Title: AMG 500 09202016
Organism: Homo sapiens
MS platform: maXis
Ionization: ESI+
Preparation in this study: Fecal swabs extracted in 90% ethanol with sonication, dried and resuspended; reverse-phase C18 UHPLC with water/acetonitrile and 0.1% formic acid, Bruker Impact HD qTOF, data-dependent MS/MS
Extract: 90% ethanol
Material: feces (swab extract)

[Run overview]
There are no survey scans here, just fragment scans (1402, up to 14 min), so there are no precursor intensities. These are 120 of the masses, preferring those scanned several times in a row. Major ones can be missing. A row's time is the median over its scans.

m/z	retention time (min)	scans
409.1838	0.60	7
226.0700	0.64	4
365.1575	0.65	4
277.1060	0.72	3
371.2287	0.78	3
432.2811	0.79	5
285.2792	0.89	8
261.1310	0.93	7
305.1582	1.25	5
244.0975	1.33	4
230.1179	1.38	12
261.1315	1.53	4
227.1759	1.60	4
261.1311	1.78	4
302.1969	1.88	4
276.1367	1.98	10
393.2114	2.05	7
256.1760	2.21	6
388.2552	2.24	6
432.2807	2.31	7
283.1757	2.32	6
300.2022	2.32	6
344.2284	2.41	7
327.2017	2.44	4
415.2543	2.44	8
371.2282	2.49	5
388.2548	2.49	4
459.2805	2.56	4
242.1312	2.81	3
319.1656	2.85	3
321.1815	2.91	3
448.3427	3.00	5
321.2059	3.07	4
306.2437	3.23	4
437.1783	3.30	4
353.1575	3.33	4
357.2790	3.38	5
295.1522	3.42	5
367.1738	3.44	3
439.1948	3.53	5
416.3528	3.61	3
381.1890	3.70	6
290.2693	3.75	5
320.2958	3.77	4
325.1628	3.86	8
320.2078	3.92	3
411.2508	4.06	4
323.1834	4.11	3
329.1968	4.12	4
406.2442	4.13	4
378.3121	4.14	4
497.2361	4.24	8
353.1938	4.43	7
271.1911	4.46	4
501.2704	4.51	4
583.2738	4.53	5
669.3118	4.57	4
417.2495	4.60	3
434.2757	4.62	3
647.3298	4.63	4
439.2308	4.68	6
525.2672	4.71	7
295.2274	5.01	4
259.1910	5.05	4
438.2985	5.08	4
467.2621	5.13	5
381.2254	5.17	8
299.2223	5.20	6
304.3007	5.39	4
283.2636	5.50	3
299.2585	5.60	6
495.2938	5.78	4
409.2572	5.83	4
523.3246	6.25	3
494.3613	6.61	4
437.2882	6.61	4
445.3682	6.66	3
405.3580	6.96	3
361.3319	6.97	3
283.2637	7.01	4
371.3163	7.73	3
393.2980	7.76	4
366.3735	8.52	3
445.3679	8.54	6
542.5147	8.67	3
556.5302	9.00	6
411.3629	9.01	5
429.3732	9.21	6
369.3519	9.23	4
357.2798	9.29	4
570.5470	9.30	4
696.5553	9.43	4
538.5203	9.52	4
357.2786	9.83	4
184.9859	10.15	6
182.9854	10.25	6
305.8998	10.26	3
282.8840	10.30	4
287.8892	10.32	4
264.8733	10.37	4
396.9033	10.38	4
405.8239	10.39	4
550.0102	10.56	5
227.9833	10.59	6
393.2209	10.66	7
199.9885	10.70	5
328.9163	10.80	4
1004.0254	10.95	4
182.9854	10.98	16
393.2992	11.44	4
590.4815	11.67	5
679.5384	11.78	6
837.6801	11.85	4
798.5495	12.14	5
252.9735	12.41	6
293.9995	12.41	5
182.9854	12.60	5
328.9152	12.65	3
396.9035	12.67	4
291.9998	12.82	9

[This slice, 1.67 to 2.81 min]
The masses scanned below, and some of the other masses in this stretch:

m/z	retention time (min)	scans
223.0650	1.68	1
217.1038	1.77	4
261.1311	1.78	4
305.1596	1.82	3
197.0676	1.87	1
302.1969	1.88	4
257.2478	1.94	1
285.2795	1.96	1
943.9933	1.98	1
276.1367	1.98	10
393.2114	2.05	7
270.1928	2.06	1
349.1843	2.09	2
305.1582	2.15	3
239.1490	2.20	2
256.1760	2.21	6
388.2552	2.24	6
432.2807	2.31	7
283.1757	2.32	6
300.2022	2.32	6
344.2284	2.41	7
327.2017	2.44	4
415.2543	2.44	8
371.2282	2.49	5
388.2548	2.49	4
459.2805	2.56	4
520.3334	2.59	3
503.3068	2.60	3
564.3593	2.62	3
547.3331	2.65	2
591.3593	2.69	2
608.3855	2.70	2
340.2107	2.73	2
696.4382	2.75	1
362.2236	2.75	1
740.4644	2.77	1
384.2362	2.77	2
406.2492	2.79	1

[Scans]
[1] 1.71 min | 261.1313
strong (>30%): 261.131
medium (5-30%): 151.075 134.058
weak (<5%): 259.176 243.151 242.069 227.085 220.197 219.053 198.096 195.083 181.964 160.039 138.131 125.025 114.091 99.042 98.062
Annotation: Composition C10H22NaO6+; not identified further. This ion alone may not settle the call.

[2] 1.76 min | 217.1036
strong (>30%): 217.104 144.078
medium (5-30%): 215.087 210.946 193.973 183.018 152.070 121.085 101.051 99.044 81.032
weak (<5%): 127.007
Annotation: Small ions: 121.085 C5H13O3+. Formula: undetermined. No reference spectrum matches.

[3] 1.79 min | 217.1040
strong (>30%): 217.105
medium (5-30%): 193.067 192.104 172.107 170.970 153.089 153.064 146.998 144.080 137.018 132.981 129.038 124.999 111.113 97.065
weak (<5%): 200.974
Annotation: Small ions: 172.107 C7H14N3O2+. Formula: undetermined. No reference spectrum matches.

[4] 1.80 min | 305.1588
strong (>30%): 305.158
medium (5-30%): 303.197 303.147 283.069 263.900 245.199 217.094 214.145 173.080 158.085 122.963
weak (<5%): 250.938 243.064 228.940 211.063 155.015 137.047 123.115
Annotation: Best ion formula, uncertain: C12H26NaO7+. This ion alone may not settle the call.

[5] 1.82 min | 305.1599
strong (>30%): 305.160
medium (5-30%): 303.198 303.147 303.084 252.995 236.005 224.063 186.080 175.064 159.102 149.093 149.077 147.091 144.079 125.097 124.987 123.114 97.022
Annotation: Mass differences fit C6H10O4 to 159.102, C6H12O6 to 125.097. Small ions: 159.102 C8H15O3+. Formula: undetermined. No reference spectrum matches.

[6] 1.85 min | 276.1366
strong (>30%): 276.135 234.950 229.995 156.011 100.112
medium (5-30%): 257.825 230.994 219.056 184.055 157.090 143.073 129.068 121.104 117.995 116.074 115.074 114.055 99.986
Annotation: Small ions: 114.055 C5H8NO2+, 100.112 C6H14N+. Formula: undetermined. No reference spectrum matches.

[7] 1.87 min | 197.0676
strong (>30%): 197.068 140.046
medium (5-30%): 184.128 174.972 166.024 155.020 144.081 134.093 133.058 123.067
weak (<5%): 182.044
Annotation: C7H9N4O3+; most likely C7H8N4O3 as [M+H]+. No structure assigned.
Peak formulas, by exact mass:
  123.067: C5H7N4+ loss of C2H2O3
  140.046: C5H6N3O2+ loss of C2H3NO
  155.020: C4H3N4O3+ loss of C3H6
  166.024: C6H4N3O3+ loss of CH5N
  182.044: C6H6N4O3+•
  197.068: precursor
Possible structures for C7H8N4O3 [M+H]+ (probability):
  1,7-dimethyluric acid, Cn1c(=O)[nH]c2[nH]c(=O)n(C)c2c1=O 49%
  something else 51%

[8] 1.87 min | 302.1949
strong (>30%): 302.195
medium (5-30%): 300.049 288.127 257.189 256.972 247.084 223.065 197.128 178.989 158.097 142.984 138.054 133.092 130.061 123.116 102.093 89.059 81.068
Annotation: Small ions: 158.097 C11H12N+, 123.116 C9H15+, 89.059 C4H9O2+. Formula: undetermined. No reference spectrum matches.

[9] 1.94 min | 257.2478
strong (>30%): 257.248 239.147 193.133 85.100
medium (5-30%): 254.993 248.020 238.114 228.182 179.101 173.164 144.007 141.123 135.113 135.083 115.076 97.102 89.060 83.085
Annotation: Best ion formula, uncertain: C16H33O2+. Some main peaks are unassigned, so the spectrum may be mixed.

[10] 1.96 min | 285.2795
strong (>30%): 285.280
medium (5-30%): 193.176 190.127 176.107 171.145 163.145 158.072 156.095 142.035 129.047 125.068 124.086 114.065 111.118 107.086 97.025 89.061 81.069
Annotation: Composition C18H37O2+; not identified further. A better scan would help confirm this. Some main peaks are unassigned, so the spectrum may be mixed.

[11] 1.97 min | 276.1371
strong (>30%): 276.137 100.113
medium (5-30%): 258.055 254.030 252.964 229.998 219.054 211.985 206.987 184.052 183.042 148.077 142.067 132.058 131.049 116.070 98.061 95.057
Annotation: Small ions: 100.113 C6H14N+. Formula: undetermined. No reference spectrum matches.

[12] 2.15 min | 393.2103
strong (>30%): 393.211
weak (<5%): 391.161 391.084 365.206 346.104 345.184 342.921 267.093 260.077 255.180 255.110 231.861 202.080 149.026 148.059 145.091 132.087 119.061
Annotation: Best ion formula, uncertain: C16H34NaO9+. This ion alone may not settle the call.

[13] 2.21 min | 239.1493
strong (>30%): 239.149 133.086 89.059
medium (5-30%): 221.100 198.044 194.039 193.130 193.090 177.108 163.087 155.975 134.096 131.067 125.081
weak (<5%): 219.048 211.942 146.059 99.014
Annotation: Tentatively pentaethylene glycol, OCCOCCOCCOCCOCCO or a related isomer (C10H22O6, [M+H]+).
Peak formulas, by exact mass:
  89.059: C4H9O2+
  133.086: C6H13O3+
  239.149: precursor
Possible structures for C10H22O6 [M+H]+ (probability):
  pentaethylene glycol, OCCOCCOCCOCCOCCO 45%
  something else 55%

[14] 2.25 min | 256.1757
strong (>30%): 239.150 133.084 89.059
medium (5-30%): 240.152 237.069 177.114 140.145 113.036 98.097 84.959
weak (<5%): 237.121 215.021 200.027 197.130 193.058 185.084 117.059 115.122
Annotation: Elutes with scan 13, and the two masses fit one molecule, C10H22O6, as [M+H]+ there and [M+NH4]+ here. The ion is then C10H26NO6+.
Peak formulas, by exact mass:
  89.059: C4H9O2+
  98.097: C6H12N+
  239.150: C10H23O6+ loss of NH3
Possible structures for C10H22O6 [M+NH4]+ (probability):
  pentaethylene glycol, OCCOCCOCCOCCOCCO 23%
  something else 77%

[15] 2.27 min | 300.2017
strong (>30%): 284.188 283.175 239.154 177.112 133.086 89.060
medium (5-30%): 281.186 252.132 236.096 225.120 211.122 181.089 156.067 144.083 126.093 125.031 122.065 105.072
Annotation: Best ion formula, uncertain: C12H30NO7+.

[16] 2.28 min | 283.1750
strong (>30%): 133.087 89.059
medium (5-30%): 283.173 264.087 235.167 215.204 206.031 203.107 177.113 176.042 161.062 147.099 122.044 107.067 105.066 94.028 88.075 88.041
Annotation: [M+H]+ of C12H26O7; best candidate, uncertain: Hexaethylene glycol, OCCOCCOCCOCCOCCOCCO.
Peak formulas, by exact mass:
  89.059: C4H9O2+
  133.087: C6H13O3+
  177.113: C8H17O4+
  283.173: precursor
Possible structures for C12H26O7 [M+H]+ (probability):
  Hexaethylene glycol, OCCOCCOCCOCCOCCOCCO 56%
  something else 44%

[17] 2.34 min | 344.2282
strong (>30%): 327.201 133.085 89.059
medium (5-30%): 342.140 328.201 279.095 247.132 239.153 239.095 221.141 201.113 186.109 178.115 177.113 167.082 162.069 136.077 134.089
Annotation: [M+NH4]+ of C14H30O8, probably heptaethylene glycol, OCCOCCOCCOCCOCCOCCOCCO. A better scan would help confirm this.
Peak formulas, by exact mass:
  89.059: C4H9O2+ from *CCOCCO
  133.085: C6H13O3+ from *CCOCCOCCO
  177.113: C8H17O4+ from *CCOCCOCCOCCO
  327.201: C14H31O8+ loss of NH3
Possible structures for C14H30O8 [M+NH4]+ (probability):
  heptaethylene glycol, OCCOCCOCCOCCOCCOCCOCCO 89%
  something else 11%

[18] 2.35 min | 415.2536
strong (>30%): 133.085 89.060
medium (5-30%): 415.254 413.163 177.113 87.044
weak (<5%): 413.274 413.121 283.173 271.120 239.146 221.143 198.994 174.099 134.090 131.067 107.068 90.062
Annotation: [M+H]+ of C18H38O10, probably Nonaethylene glycol, OCCOCCOCCOCCOCCOCCOCCOCCOCCO. Class: Organooxygen compounds. A better scan would help confirm this.
Peak formulas, by exact mass:
  87.044: C4H7O2+
  89.060: C4H9O2+ from *CCOCCO
  133.085: C6H13O3+ from *CCOCCOCCO
  415.254: precursor
Possible structures for C18H38O10 [M+H]+ (probability):
  Nonaethylene glycol, OCCOCCOCCOCCOCCOCCOCCOCCOCCO 90%
  something else 10%

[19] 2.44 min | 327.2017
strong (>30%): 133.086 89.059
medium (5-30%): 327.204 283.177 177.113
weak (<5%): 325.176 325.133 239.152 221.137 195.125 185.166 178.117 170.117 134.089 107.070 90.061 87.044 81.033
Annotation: Appears at about the same time as scan 17, and the two masses fit one molecule, C14H30O8, as [M+NH4]+ there and [M+H]+ here. [M+H]+ of C14H30O8: heptaethylene glycol, OCCOCCOCCOCCOCCOCCOCCO, or an isomer much like it.
Peak formulas, by exact mass:
  89.059: C4H9O2+
  133.086: C6H13O3+
  177.113: C8H17O4+
  327.204: precursor
Possible structures for C14H30O8 [M+H]+ (probability):
  heptaethylene glycol, OCCOCCOCCOCCOCCOCCOCCO 48%
  something else 52%

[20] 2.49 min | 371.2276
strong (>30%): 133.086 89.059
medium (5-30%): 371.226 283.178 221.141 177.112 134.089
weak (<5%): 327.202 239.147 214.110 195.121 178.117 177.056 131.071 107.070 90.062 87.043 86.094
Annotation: Octaethylene glycol, OCCOCCOCCOCCOCCOCCOCCOCCO; C16H34O9, [M+H]+. No standard was run.
Peak formulas, by exact mass:
  87.043: C4H7O2+
  89.059: C4H9O2+ from *CCOCCO
  133.086: C6H13O3+ from *CCOCCOCCO
  177.112: C8H17O4+ from *CCOCCOCCOCCO
  327.202: C14H31O8+ loss of C2H4O
  371.226: precursor
Possible structures for C16H34O9 [M+H]+ (probability):
  Octaethylene glycol, OCCOCCOCCOCCOCCOCCOCCOCCO 91%
  something else 9%

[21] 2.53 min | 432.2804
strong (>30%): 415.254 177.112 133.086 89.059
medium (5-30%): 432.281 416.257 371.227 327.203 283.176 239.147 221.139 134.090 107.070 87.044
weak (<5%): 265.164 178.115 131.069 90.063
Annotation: [M+NH4]+ of C18H38O10, probably Nonaethylene glycol, OCCOCCOCCOCCOCCOCCOCCOCCOCCO.
Peak formulas, by exact mass:
  87.044: C4H7O2+
  89.059: C4H9O2+ from *CCOCCO
  107.070: C4H11O3+ from *OCCOCCO
  133.086: C6H13O3+ from *CCOCCOCCO
  177.112: C8H17O4+ from *CCOCCOCCOCCO
  221.139: C10H21O5+ from *CCOCCOCCOCCOCCO
  283.176: C12H27O7+ from *OCCOCCOCCOCCOCCOCCO
  327.203: C14H31O8+ from *OCCOCCOCCOCCOCCOCCOCCO
  371.227: C16H35O9+ from *OCCOCCOCCOCCOCCOCCOCCOCCO
  415.254: C18H39O10+ loss of NH3
  432.281: precursor
Possible structures for C18H38O10 [M+NH4]+ (probability):
  Nonaethylene glycol, OCCOCCOCCOCCOCCOCCOCCOCCOCCO 86%
  something else 14%

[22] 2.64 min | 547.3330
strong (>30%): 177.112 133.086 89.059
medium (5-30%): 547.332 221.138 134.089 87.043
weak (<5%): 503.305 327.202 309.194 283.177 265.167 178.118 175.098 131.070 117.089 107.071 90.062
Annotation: [M+H]+ of C24H50O13, probably dodecaethylene glycol, OCCOCCOCCOCCOCCOCCOCCOCCOCCOCCOCCOCCO. Class: Organooxygen compounds.
Peak formulas, by exact mass:
  87.043: C4H7O2+
  89.059: C4H9O2+ from *CCOCCO
  107.071: C4H11O3+ from *OCCOCCO
  131.070: C6H11O3+
  133.086: C6H13O3+ from *CCOCCOCCO
  177.112: C8H17O4+ from *CCOCCOCCOCCO
  221.138: C10H21O5+ from *CCOCCOCCOCCOCCO
  547.332: precursor
Possible structures for C24H50O13 [M+H]+ (probability):
  dodecaethylene glycol, OCCOCCOCCOCCOCCOCCOCCOCCOCCOCCOCCOCCO 70%
  something else 30%

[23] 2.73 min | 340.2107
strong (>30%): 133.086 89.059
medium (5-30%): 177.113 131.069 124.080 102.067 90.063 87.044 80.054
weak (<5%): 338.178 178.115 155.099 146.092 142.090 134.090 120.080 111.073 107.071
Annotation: Small ions: 133.086 C6H13O3+, 87.044 C4H7O2+. Formula: undetermined. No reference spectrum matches.

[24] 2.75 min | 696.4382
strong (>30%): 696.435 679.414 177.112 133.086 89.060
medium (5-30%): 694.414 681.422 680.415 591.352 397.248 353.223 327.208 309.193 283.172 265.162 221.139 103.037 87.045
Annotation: Best ion formula, uncertain: C30H66NO16+. This ion alone may not settle the call.
Peak formulas, by exact mass:
  87.045: C4H7O2+
  89.060: C4H9O2+
  133.086: C6H13O3+
  177.112: C8H17O4+
  696.435: precursor

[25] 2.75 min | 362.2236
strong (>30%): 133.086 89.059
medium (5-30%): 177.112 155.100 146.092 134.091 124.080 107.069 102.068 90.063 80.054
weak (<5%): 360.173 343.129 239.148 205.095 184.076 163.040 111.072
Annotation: Small ions: 146.092 C5H12N3O2+, 133.086 C6H13O3+, 89.059 C4H9O2+. Formula: undetermined. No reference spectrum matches.

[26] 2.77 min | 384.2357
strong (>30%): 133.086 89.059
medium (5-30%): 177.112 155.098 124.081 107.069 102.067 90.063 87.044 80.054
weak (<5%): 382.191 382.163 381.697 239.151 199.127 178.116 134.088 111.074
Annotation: Small ions: 133.086 C6H13O3+, 89.059 C4H9O2+, 87.044 C4H7O2+. Formula: undetermined. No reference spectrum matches.

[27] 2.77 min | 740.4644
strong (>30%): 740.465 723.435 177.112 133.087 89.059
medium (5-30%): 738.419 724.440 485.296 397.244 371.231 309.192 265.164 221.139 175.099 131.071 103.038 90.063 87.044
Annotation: [M+NH4]+ of C32H66O17; best candidate, uncertain: HO-PEG16-OH, OCCOCCOCCOCCOCCOCCOCCOCCOCCOCCOCCOCCOCCOCCOCCOCCO.
Peak formulas, by exact mass:
  87.044: C4H7O2+
  89.059: C4H9O2+
  103.038: C4H7O3+
  131.071: C6H11O3+
  133.087: C6H13O3+
  175.099: C11H13NO+•
  177.112: C8H17O4+
  221.139: C10H21O5+
  265.164: C12H25O6+
  309.192: C14H29O7+
  371.231: C19H33NO6+•
  397.244: C18H37O9+
  723.435: C32H67O17+ loss of NH3
  740.465: precursor
Possible structures for C32H66O17 [M+NH4]+ (probability):
  HO-PEG16-OH, OCCOCCOCCOCCOCCOCCOCCOCCOCCOCCOCCOCCOCCOCCOCCOCCO 66%
  something else 34%

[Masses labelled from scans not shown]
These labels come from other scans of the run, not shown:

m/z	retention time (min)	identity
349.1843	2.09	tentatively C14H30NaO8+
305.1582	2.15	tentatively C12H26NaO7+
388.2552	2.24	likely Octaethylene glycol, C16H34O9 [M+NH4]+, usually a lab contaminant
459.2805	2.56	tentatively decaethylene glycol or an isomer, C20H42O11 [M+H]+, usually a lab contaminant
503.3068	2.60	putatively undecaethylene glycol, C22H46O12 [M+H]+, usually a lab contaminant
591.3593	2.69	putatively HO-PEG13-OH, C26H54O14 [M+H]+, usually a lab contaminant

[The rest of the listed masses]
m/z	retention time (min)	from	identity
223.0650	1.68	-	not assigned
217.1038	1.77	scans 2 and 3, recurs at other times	not assigned (perhaps background, or a peak's tail)
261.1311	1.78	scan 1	probably C10H22NaO6+
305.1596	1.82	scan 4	tentatively C12H26NaO7+
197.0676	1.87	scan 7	probably C7H8N4O3 [M+H]+
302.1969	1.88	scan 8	not assigned
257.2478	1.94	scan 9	tentatively C16H33O2+ (the spectrum may be mixed)
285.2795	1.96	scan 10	probably C18H37O2+ (the spectrum may be mixed)
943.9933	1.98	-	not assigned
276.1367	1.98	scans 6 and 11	not assigned
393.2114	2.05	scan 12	tentatively C16H34NaO9+
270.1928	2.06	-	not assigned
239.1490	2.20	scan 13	tentatively pentaethylene glycol or an isomer, C10H22O6 [M+H]+, usually a lab contaminant
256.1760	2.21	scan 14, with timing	probably [M+NH4]+ of the molecule that gives 239.1490 (tentatively pentaethylene glycol or an isomer), usually a lab contaminant
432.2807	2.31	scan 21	likely Nonaethylene glycol, C18H38O10 [M+NH4]+, usually a lab contaminant
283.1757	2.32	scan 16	tentatively Hexaethylene glycol, C12H26O7 [M+H]+, usually a lab contaminant
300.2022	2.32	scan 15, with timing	probably [M+NH4]+ of the molecule that gives 283.1757 (tentatively Hexaethylene glycol), usually a lab contaminant
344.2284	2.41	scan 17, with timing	probably [M+NH4]+ of the molecule that gives 327.2017 (heptaethylene glycol or an isomer), usually a lab contaminant
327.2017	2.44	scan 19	heptaethylene glycol or an isomer, C14H30O8 [M+H]+, usually a lab contaminant
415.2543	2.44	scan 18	likely Nonaethylene glycol, C18H38O10 [M+H]+, usually a lab contaminant
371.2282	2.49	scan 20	Octaethylene glycol, C16H34O9 [M+H]+, usually a lab contaminant
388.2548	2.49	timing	probably [M+NH4]+ of the molecule that gives 371.2282 (Octaethylene glycol), usually a lab contaminant
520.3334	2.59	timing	probably [M+NH4]+ of the molecule that gives 503.3068 (putatively undecaethylene glycol), usually a lab contaminant
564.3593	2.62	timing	probably [M+NH4]+ of the molecule that gives 547.3331 (likely dodecaethylene glycol), usually a lab contaminant
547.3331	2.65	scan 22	likely dodecaethylene glycol, C24H50O13 [M+H]+, usually a lab contaminant
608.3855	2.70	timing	probably [M+NH4]+ of the molecule that gives 591.3593 (putatively HO-PEG13-OH), usually a lab contaminant
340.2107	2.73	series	likely an ethoxylated polymer, in a series 44.026 Da apart in neutral mass
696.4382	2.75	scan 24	tentatively C30H66NO16+
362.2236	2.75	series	likely an ethoxylated polymer, in a series 44.026 Da apart in neutral mass
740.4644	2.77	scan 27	tentatively HO-PEG16-OH, C32H66O17 [M+NH4]+, usually a lab contaminant
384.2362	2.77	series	likely an ethoxylated polymer, in a series 44.026 Da apart in neutral mass
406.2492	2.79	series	likely an ethoxylated polymer, in a series 44.026 Da apart in neutral mass

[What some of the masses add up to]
- At 2.20 min, 2 masses probably come from one molecule, tentatively pentaethylene glycol or an isomer (C10H22O6), usually a lab contaminant: 239.1490 [M+H]+ and 256.1760 [M+NH4]+.
- At 2.32 min, 2 masses probably come from one molecule, tentatively Hexaethylene glycol (C12H26O7), usually a lab contaminant: 283.1757 [M+H]+ and 300.2022 [M+NH4]+.
- At 2.44 min, 2 masses probably come from one molecule, heptaethylene glycol or an isomer (C14H30O8), usually a lab contaminant: 327.2017 [M+H]+ and 344.2284 [M+NH4]+.
- At 2.49 min, 2 masses probably come from one molecule, Octaethylene glycol (C16H34O9), usually a lab contaminant: 371.2282 [M+H]+ and 388.2548 [M+NH4]+.
- At 2.60 min, 2 masses probably come from one molecule, putatively undecaethylene glycol (C22H46O12), usually a lab contaminant: 503.3068 [M+H]+ and 520.3334 [M+NH4]+.
- At 2.65 min, 2 masses probably come from one molecule, likely dodecaethylene glycol (C24H50O13), usually a lab contaminant: 547.3331 [M+H]+ and 564.3593 [M+NH4]+.
- At 2.69 min, 2 masses probably come from one molecule, putatively HO-PEG13-OH (C26H54O14), usually a lab contaminant: 591.3593 [M+H]+ and 608.3855 [M+NH4]+.